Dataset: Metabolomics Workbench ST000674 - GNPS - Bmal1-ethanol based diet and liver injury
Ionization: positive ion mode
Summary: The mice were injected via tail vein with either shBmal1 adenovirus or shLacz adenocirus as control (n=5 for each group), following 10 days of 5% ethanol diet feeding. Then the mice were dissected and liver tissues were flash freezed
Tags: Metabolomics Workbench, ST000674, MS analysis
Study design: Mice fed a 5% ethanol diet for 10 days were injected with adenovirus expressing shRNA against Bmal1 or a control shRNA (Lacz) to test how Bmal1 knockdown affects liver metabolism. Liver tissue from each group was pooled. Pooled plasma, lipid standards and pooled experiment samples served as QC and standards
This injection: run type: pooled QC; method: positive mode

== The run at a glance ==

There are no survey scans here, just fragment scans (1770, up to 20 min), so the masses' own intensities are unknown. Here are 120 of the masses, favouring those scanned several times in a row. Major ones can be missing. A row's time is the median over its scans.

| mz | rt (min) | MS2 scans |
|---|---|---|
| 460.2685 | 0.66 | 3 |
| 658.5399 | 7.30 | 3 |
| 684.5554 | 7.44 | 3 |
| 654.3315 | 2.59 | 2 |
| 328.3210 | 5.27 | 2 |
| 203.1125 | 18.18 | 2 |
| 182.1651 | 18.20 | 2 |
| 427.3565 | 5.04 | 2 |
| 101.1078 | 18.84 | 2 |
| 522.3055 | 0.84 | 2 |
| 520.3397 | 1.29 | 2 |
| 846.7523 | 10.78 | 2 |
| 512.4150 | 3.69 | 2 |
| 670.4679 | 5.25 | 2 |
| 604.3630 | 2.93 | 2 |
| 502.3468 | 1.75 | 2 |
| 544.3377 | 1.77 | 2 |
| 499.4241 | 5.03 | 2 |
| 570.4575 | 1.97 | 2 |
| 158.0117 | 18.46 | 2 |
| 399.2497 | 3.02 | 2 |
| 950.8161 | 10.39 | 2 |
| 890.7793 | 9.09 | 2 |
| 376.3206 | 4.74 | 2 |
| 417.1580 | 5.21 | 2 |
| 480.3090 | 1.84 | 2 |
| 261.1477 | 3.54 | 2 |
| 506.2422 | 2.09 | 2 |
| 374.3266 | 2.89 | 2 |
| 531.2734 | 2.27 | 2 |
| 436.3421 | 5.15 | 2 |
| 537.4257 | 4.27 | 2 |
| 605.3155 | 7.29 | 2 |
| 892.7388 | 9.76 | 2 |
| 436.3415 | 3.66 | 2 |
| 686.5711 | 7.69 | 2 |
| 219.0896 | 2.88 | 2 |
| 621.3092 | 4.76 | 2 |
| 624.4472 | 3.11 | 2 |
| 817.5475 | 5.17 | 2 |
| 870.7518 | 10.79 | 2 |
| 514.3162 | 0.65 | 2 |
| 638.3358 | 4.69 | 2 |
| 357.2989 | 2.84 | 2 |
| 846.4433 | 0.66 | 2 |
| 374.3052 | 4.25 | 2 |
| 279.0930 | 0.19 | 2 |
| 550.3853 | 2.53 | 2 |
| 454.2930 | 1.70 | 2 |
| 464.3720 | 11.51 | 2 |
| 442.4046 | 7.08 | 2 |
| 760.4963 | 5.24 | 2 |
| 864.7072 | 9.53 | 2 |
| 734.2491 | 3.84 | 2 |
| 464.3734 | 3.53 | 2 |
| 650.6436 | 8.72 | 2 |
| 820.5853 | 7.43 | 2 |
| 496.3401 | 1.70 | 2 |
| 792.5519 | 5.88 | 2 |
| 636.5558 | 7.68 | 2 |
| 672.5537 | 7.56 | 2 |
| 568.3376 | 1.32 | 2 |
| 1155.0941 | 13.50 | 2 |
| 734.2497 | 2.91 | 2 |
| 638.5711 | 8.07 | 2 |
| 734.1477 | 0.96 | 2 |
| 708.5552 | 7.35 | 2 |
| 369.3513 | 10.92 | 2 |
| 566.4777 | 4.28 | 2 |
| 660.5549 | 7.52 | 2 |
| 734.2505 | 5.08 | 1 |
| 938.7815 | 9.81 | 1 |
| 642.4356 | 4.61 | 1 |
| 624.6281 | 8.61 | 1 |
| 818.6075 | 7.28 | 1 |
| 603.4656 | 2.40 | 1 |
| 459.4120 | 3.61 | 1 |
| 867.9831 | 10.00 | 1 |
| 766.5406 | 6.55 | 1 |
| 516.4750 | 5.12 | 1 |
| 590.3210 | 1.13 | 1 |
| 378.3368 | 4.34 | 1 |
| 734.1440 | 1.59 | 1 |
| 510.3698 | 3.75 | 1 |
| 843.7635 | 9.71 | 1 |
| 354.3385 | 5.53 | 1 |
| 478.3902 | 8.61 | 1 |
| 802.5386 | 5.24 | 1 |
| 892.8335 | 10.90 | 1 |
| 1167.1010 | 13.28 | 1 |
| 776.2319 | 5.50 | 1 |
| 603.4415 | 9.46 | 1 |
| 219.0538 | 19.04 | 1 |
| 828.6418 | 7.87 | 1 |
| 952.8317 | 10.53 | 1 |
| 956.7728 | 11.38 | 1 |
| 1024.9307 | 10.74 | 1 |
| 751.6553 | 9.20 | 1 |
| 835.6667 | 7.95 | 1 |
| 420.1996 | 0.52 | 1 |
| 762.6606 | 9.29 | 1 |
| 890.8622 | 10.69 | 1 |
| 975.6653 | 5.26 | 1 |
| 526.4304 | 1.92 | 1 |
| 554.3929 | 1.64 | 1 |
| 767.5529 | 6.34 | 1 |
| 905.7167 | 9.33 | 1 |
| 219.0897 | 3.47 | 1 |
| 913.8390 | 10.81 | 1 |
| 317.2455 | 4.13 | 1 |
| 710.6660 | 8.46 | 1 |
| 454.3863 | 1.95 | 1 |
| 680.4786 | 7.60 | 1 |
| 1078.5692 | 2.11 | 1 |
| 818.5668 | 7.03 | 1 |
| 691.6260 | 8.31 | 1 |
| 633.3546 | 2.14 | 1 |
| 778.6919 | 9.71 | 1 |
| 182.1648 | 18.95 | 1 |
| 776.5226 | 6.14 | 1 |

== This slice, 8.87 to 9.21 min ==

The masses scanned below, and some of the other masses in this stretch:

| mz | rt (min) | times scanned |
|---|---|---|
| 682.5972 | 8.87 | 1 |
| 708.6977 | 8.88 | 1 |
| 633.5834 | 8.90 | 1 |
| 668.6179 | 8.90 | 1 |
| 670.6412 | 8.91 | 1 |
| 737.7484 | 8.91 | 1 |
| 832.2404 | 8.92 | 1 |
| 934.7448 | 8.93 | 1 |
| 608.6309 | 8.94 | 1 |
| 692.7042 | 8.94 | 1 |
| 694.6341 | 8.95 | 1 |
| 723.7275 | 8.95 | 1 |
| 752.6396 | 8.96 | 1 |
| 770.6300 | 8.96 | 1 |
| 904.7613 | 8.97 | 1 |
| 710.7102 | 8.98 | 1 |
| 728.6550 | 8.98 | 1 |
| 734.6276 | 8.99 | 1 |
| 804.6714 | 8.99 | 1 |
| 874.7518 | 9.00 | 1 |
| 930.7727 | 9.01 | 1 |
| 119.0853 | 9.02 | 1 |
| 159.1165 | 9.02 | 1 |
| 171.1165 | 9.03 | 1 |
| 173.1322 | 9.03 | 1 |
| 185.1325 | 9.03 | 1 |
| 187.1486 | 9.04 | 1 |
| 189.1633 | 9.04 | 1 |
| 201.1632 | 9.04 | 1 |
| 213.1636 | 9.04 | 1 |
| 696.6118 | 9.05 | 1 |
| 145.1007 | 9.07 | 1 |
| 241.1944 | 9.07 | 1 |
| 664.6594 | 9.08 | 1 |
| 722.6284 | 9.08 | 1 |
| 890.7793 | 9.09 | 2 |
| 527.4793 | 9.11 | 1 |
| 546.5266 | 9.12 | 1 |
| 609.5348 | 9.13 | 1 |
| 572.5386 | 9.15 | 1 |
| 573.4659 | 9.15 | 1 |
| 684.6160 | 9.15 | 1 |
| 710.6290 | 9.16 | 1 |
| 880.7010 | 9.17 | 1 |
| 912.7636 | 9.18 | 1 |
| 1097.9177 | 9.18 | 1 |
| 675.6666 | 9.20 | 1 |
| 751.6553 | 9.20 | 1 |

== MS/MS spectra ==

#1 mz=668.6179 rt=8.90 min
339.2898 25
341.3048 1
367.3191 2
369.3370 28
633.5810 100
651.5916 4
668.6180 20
Level 3: DG 18:1_20:0 | C41H78O5 | [M+NH4]+.
Peak formulas, by exact mass:
  668.6180 C41H82NO5+ precursor
  651.5916 C41H79O5+ loss of NH3
  633.5810 C41H77O4+ loss of H2O + NH3
  369.3370 C23H45O3+
  339.2898 C21H39O3+

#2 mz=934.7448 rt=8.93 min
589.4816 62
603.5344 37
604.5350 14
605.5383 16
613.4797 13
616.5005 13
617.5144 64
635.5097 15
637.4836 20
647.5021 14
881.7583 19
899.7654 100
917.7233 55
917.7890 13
Tentative composition C57H101NNaO7+. Another ion of the same compound would help confirm this.
Peak formulas, by exact mass:
  917.7233 C57H98NaO7+ loss of NH3
  881.7583 C57H101O6+ loss of NNaO
  647.5021 C41H68NaO4+

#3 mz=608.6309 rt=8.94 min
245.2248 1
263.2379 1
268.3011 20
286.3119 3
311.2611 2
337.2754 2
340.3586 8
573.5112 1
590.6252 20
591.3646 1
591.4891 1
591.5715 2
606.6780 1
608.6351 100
Likely formula C40H81NO2 ([M+H]+, ion C40H82NO2+).
Peak formulas, by exact mass:
  608.6351 C40H82NO2+ precursor
  590.6252 C40H80NO+ loss of H2O
  340.3586 C22H46NO+
  286.3119 C18H40NO+
  268.3011 C18H38N+
  263.2379 C18H31O+

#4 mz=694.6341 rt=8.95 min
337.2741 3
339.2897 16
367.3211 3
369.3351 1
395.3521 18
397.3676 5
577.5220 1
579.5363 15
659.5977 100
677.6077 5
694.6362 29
Likely formula C43H80O5 ([M+NH4]+, ion C43H84NO5+). Likely class: Glycerolipids.
Peak formulas, by exact mass:
  694.6362 C43H84NO5+ precursor
  677.6077 C43H81O5+ loss of NH3
  659.5977 C43H79O4+ loss of H2O + NH3
  579.5363 C37H71O4+
  397.3676 C25H49O3+
  395.3521 C25H47O3+
  339.2897 C21H39O3+

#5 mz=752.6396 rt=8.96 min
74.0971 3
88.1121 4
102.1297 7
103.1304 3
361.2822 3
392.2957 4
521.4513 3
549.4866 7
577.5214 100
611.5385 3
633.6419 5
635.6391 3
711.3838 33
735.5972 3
Tentative composition C45H86NO7+. Another ion of the same compound would help confirm this.
Peak formulas, by exact mass:
  577.5214 C37H69O4+
  549.4866 C35H65O4+
  392.2957 C27H38NO+
  88.1121 C5H14N+

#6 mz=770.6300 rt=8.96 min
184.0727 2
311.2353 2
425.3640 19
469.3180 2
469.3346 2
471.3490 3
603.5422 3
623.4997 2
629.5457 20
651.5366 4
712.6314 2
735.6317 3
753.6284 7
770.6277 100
The ion is best explained as C48H84NO6+.
Peak formulas, by exact mass:
  770.6277 C48H84NO6+ precursor
  753.6284 C48H83NO5+•
  651.5366 C43H71O4+
  471.3490 C30H47O4+
  469.3346 C30H45O4+
  469.3180 C29H43NO4+•
  425.3640 C26H49O4+
  311.2353 C22H31O+

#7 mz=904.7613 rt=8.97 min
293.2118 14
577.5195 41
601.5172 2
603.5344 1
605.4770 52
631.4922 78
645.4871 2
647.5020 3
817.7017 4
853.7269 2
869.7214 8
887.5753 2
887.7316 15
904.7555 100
C55H98O8, [M+NH4]+: TG 52:4;O2 or an isomer (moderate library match). Only the total of carbons and double bonds is known.
Peak formulas, by exact mass:
  904.7555 C55H102NO8+ precursor
  887.7316 C55H99O8+ loss of NH3
  631.4922 C39H67O6+
  605.4770 C37H65O6+
  577.5195 C37H69O4+
  293.2118 C18H29O3+

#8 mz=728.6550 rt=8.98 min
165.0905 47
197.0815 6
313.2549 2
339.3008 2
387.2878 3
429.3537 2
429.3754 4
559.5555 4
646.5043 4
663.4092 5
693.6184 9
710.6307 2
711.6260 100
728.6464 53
Best formula C47H82O4 as [M+NH4]+; not identified further.
Peak formulas, by exact mass:
  711.6260 C47H83O4+ loss of NH3
  693.6184 C47H81O3+ loss of H2O + NH3
  197.0815 C10H13O4+
  165.0905 C10H13O2+

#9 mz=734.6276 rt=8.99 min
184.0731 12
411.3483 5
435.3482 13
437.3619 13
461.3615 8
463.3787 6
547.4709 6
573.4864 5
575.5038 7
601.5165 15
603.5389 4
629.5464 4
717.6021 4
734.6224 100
Formula only (level 4): ion C45H84NO6+; adduct uncertain.
Peak formulas, by exact mass:
  734.6224 C45H84NO6+ precursor
  717.6021 C45H81O6+ loss of NH3
  601.5165 C39H69O4+
  575.5038 C37H67O4+
  573.4864 C37H65O4+
  547.4709 C35H63O4+
  463.3787 C29H51O4+
  461.3615 C29H49O4+
  437.3619 C27H49O4+
  435.3482 C27H47O4+
  411.3483 C25H47O4+

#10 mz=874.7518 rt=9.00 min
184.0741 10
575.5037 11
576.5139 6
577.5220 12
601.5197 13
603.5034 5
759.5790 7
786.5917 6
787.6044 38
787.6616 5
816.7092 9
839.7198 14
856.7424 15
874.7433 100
Neutral losses: H2O to 856.7424, H2O + NH3 to 839.7198.

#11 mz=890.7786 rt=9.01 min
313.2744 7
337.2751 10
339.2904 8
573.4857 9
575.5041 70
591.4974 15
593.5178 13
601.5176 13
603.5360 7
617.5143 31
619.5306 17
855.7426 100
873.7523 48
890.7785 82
Tentative composition C55H104NO7+.
Peak formulas, by exact mass:
  890.7785 C55H104NO7+ precursor
  873.7523 C55H101O7+ loss of NH3
  855.7426 C55H99O6+ loss of H2O + NH3
  619.5306 C39H71O5+
  617.5143 C39H69O5+
  603.5360 C39H71O4+
  601.5176 C39H69O4+
  593.5178 C37H69O5+
  591.4974 C37H67O5+
  575.5041 C37H67O4+
  573.4857 C37H65O4+
  339.2904 C21H39O3+
  337.2751 C21H37O3+
  313.2744 C19H37O3+

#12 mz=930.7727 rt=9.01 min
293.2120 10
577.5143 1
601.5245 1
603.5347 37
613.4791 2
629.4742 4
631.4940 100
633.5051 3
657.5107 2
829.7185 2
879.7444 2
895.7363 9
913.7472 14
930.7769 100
Tentative composition C57H104NO8+.
Peak formulas, by exact mass:
  930.7769 C57H104NO8+ precursor
  913.7472 C57H101O8+ loss of NH3
  895.7363 C57H99O7+ loss of H2O + NH3
  631.4940 C39H67O6+
  603.5347 C39H71O4+
  293.2120 C18H29O3+

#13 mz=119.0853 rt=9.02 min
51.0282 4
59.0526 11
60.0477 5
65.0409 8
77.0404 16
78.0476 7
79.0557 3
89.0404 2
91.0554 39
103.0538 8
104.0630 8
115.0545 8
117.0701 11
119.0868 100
Composition C9H11+; not identified further.

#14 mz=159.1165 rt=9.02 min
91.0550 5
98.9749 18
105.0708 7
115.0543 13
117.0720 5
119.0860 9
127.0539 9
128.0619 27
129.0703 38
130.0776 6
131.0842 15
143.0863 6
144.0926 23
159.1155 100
Neutral losses: C5H8 to 91.0550. Candidate ion formulas, none certain: C12H15+ 0.92. Assuming C12H15+: peaks explained: 143.0863 C11H11+, 129.0703 C10H9+, 119.0860 C9H11+, 115.0543 C9H7+, 105.0708 C8H9+, 91.0550 C7H7+.

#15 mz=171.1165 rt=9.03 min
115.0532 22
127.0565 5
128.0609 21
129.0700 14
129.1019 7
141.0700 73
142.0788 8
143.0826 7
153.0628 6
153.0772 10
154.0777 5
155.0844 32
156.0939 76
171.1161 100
Composition C13H15+; not identified further. May be an in-source fragment.
Peak formulas, by exact mass:
  171.1161 C13H15+ precursor
  156.0939 C12H12+•
  142.0788 C11H10+•
  141.0700 C11H9+ loss of C2H6
  129.0700 C10H9+ loss of C3H6

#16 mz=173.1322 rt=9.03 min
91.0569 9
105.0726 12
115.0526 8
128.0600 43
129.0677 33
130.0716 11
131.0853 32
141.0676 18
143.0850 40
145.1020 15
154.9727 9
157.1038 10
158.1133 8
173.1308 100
Neutral losses: C2H4 to 145.1020, C3H6 to 131.0853. Small ions: 145.1020 C11H13+, 143.0850 C11H11+, 131.0853 C10H11+.

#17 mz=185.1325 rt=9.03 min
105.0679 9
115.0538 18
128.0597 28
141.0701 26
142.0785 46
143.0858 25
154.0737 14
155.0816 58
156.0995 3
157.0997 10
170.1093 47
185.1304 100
Neutral losses: C3H6 to 143.0858. Small ions: 143.0858 C11H11+, 141.0701 C11H9+, 115.0538 C9H7+.

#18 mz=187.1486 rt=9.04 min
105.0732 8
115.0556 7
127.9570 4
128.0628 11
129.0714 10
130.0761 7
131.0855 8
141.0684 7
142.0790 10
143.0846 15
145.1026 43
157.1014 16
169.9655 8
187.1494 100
Tentative composition C14H19+. The call may need more than this one scan.

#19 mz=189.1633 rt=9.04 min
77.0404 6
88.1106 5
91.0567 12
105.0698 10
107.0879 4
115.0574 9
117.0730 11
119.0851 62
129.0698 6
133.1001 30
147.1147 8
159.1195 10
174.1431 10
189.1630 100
Tentative composition C14H21+. The call may need more than this one scan.

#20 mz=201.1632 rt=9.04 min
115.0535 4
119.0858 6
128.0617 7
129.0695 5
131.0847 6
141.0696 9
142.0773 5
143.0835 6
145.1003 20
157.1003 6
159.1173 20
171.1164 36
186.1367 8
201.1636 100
Composition C15H21+; not identified further.
Peak formulas, by exact mass:
  201.1636 C15H21+ precursor
  171.1164 C13H15+ loss of C2H6
  159.1173 C12H15+ loss of C3H6
  157.1003 C12H13+ loss of C3H8
  145.1003 C11H13+ loss of C4H8
  131.0847 C10H11+ loss of C5H10
  129.0695 C10H9+ loss of C5H12
  119.0858 C9H11+ loss of C6H10
  115.0535 C9H7+ loss of C6H14

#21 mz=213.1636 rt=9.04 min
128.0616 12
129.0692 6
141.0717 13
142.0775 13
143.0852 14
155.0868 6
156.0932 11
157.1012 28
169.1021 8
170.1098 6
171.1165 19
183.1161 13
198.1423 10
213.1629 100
Composition C16H21+; not identified further.
Peak formulas, by exact mass:
  213.1629 C16H21+ precursor
  183.1161 C14H15+ loss of C2H6
  171.1165 C13H15+ loss of C3H6
  170.1098 C13H14+•
  169.1021 C13H13+ loss of C3H8
  157.1012 C12H13+ loss of C4H8
  156.0932 C12H12+•
  143.0852 C11H11+ loss of C5H10
  142.0775 C11H10+•
  129.0692 C10H9+ loss of C6H12
  128.0616 C10H8+•

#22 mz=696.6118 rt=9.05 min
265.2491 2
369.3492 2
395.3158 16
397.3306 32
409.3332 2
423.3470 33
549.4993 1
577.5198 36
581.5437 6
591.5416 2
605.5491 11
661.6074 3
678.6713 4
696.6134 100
Tentative composition C42H82NO6+.
Peak formulas, by exact mass:
  696.6134 C42H82NO6+ precursor
  605.5491 C39H73O4+ loss of C3H9NO2
  577.5198 C37H69O4+
  423.3470 C26H47O4+
  409.3332 C25H45O4+
  397.3306 C24H45O4+
  395.3158 C24H43O4+

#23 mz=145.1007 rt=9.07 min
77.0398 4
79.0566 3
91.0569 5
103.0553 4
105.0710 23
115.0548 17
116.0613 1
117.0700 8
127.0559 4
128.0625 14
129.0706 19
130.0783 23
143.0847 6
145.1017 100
Composition C11H13+; not identified further.
Peak formulas, by exact mass:
  145.1017 C11H13+ precursor
  130.0783 C10H10+•
  129.0706 C10H9+ loss of CH4
  117.0700 C9H9+ loss of C2H4
  115.0548 C9H7+ loss of C2H6
  105.0710 C8H9+ loss of C3H4
  103.0553 C8H7+ loss of C3H6

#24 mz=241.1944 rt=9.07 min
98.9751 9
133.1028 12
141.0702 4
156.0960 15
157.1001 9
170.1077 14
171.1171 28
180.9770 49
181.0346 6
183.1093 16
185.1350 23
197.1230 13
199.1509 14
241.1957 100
Small ions: 171.1171 C13H15+, 141.0702 C11H9+.

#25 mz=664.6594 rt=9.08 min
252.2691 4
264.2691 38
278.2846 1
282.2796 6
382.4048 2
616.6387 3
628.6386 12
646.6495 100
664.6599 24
[M+H]+ of Cer 18:1;O2/25:0, C43H85NO3 (rule-based lipid annotation).
Peak formulas, by exact mass:
  664.6599 C43H86NO3+ precursor
  646.6495 C43H84NO2+ loss of H2O
  628.6386 C43H82NO+ loss of 2 H2O
  282.2796 C18H36NO+
  264.2691 C18H34N+

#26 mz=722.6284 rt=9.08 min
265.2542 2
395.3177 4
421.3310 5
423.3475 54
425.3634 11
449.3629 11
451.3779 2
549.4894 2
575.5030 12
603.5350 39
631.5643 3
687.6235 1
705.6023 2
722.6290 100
Lipid: TG 41:2 (C44H80O6, [M+NH4]+).
Peak formulas, by exact mass:
  722.6290 C44H84NO6+ precursor
  631.5643 C41H75O4+ loss of C3H9NO2
  603.5350 C39H71O4+
  575.5030 C37H67O4+
  449.3629 C28H49O4+
  425.3634 C26H49O4+
  423.3475 C26H47O4+
  421.3310 C26H45O4+
  395.3177 C24H43O4+

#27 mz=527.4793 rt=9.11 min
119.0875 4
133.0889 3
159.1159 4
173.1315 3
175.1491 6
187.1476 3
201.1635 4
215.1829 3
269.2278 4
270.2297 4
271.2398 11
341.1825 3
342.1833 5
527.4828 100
No confident match or formula.

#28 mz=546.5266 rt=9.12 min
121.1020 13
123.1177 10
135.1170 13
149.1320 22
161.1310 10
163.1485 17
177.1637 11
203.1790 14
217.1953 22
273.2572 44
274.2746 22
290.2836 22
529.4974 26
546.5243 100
Composition C36H68NO2+; not identified further.
Peak formulas, by exact mass:
  546.5243 C36H68NO2+ precursor
  529.4974 C36H65O2+ loss of NH3
  290.2836 C20H36N+
  274.2746 C16H36NO2+
  273.2572 C20H33+
  217.1953 C16H25+
  203.1790 C15H23+
  177.1637 C13H21+
  163.1485 C12H19+
  149.1320 C11H17+
  135.1170 C10H15+
  123.1177 C9H15+
  121.1020 C9H13+

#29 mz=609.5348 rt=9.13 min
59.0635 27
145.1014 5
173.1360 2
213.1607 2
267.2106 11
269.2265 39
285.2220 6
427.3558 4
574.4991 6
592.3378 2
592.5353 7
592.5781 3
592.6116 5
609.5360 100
Neutral losses: H2O + NH3 to 574.4991. Small ions: 145.1014 C11H13+.

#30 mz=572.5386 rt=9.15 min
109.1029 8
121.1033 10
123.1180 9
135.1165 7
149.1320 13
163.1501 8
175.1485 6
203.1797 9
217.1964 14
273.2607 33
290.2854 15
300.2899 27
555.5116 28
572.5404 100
Composition C38H70NO2+; not identified further.
Peak formulas, by exact mass:
  572.5404 C38H70NO2+ precursor
  555.5116 C38H67O2+ loss of NH3
  300.2899 C18H38NO2+
  290.2854 C20H36N+
  217.1964 C16H25+
  203.1797 C15H23+
  175.1485 C13H19+
  149.1320 C11H17+
  135.1165 C10H15+
  123.1180 C9H15+

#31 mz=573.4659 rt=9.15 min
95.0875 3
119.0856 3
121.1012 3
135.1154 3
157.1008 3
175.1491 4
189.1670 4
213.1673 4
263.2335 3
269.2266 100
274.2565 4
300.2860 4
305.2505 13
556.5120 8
[M+Na]+ of C38H62O2; a weak lead is VAE 18:1, CCCCCCCCC=CCCCCCCCC(=O)OCC=C(C)C=CC=C(C)C=CC1=C(C)CCCC1(C)C or something close to it.
Peak formulas, by exact mass:
  269.2266 C20H29+

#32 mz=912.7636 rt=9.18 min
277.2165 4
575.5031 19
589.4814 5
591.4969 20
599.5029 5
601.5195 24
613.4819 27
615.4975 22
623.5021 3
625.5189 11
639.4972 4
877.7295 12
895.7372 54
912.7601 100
Tentative composition C57H102NO7+.
Peak formulas, by exact mass:
  912.7601 C57H102NO7+ precursor
  895.7372 C57H99O7+ loss of NH3
  877.7295 C57H97O6+ loss of H2O + NH3
  639.4972 C41H67O5+
  625.5189 C41H69O4+
  623.5021 C41H67O4+
  615.4975 C39H67O5+
  613.4819 C39H65O5+
  601.5195 C39H69O4+
  599.5029 C39H67O4+
  591.4969 C37H67O5+
  589.4814 C37H65O5+
  575.5031 C37H67O4+
  277.2165 C18H29O2+

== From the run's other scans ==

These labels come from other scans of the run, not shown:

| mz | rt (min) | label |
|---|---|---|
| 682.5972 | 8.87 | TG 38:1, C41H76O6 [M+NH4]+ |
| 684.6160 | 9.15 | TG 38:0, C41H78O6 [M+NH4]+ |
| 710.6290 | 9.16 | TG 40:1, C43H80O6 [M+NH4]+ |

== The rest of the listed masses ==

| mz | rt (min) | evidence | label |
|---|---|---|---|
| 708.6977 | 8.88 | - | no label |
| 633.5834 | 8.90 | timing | probably [M+H-H2O]+ of the molecule that gives 668.6179 (DG 18:1_20:0) |
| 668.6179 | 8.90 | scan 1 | DG 18:1_20:0, C41H78O5 [M+NH4]+ |
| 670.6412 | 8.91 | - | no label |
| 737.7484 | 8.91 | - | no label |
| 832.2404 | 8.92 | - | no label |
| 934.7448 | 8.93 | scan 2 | tentatively C57H101NNaO7+ |
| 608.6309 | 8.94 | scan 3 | probably C40H81NO2 [M+H]+ |
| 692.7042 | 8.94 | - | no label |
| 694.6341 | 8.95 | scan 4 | probably C43H80O5 [M+NH4]+ |
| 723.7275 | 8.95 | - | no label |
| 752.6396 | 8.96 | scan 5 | tentatively C45H86NO7+ |
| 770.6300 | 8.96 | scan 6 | C48H84NO6+ |
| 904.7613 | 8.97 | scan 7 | tentatively TG 52:4;O2 or an isomer, C55H98O8 [M+NH4]+ |
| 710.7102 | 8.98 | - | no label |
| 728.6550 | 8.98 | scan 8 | probably C47H82O4 [M+NH4]+ |
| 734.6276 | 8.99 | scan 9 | C45H84NO6+ |
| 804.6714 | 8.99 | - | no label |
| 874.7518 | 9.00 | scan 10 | no label |
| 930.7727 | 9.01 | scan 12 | tentatively C57H104NO8+ |
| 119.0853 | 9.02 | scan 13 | probably C9H11+ |
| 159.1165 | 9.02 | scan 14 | no label |
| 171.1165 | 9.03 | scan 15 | probably C13H15+ |
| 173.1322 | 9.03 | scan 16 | no label |
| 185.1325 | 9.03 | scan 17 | no label |
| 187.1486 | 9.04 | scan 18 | tentatively C14H19+ |
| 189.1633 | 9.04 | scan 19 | tentatively C14H21+ |
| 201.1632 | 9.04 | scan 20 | C15H21+ |
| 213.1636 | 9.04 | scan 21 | C16H21+ |
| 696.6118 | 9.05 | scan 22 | tentatively C42H82NO6+ |
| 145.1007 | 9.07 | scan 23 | C11H13+ |
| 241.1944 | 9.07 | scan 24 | no label |
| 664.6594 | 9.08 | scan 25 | Cer 18:1;O2/25:0, C43H85NO3 [M+H]+ |
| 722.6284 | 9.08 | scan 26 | TG 41:2, C44H80O6 [M+NH4]+ |
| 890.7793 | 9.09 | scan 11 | tentatively C55H104NO7+ |
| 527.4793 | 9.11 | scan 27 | no label |
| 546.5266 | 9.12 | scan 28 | C36H68NO2+ |
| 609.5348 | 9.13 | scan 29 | no label |
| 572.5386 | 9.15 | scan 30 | C38H70NO2+ |
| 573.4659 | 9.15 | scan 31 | tentatively VAE 18:1 or an isomer, C38H62O2 [M+Na]+ |
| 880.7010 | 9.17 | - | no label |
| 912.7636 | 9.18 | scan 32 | tentatively C57H102NO7+ |
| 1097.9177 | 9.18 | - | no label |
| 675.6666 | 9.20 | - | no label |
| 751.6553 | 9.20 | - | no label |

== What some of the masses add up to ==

- At 8.90 min, 2 masses probably come from one molecule, DG 18:1_20:0 (C41H78O5): 668.6179 [M+NH4]+ and 633.5834 [M+H-H2O]+.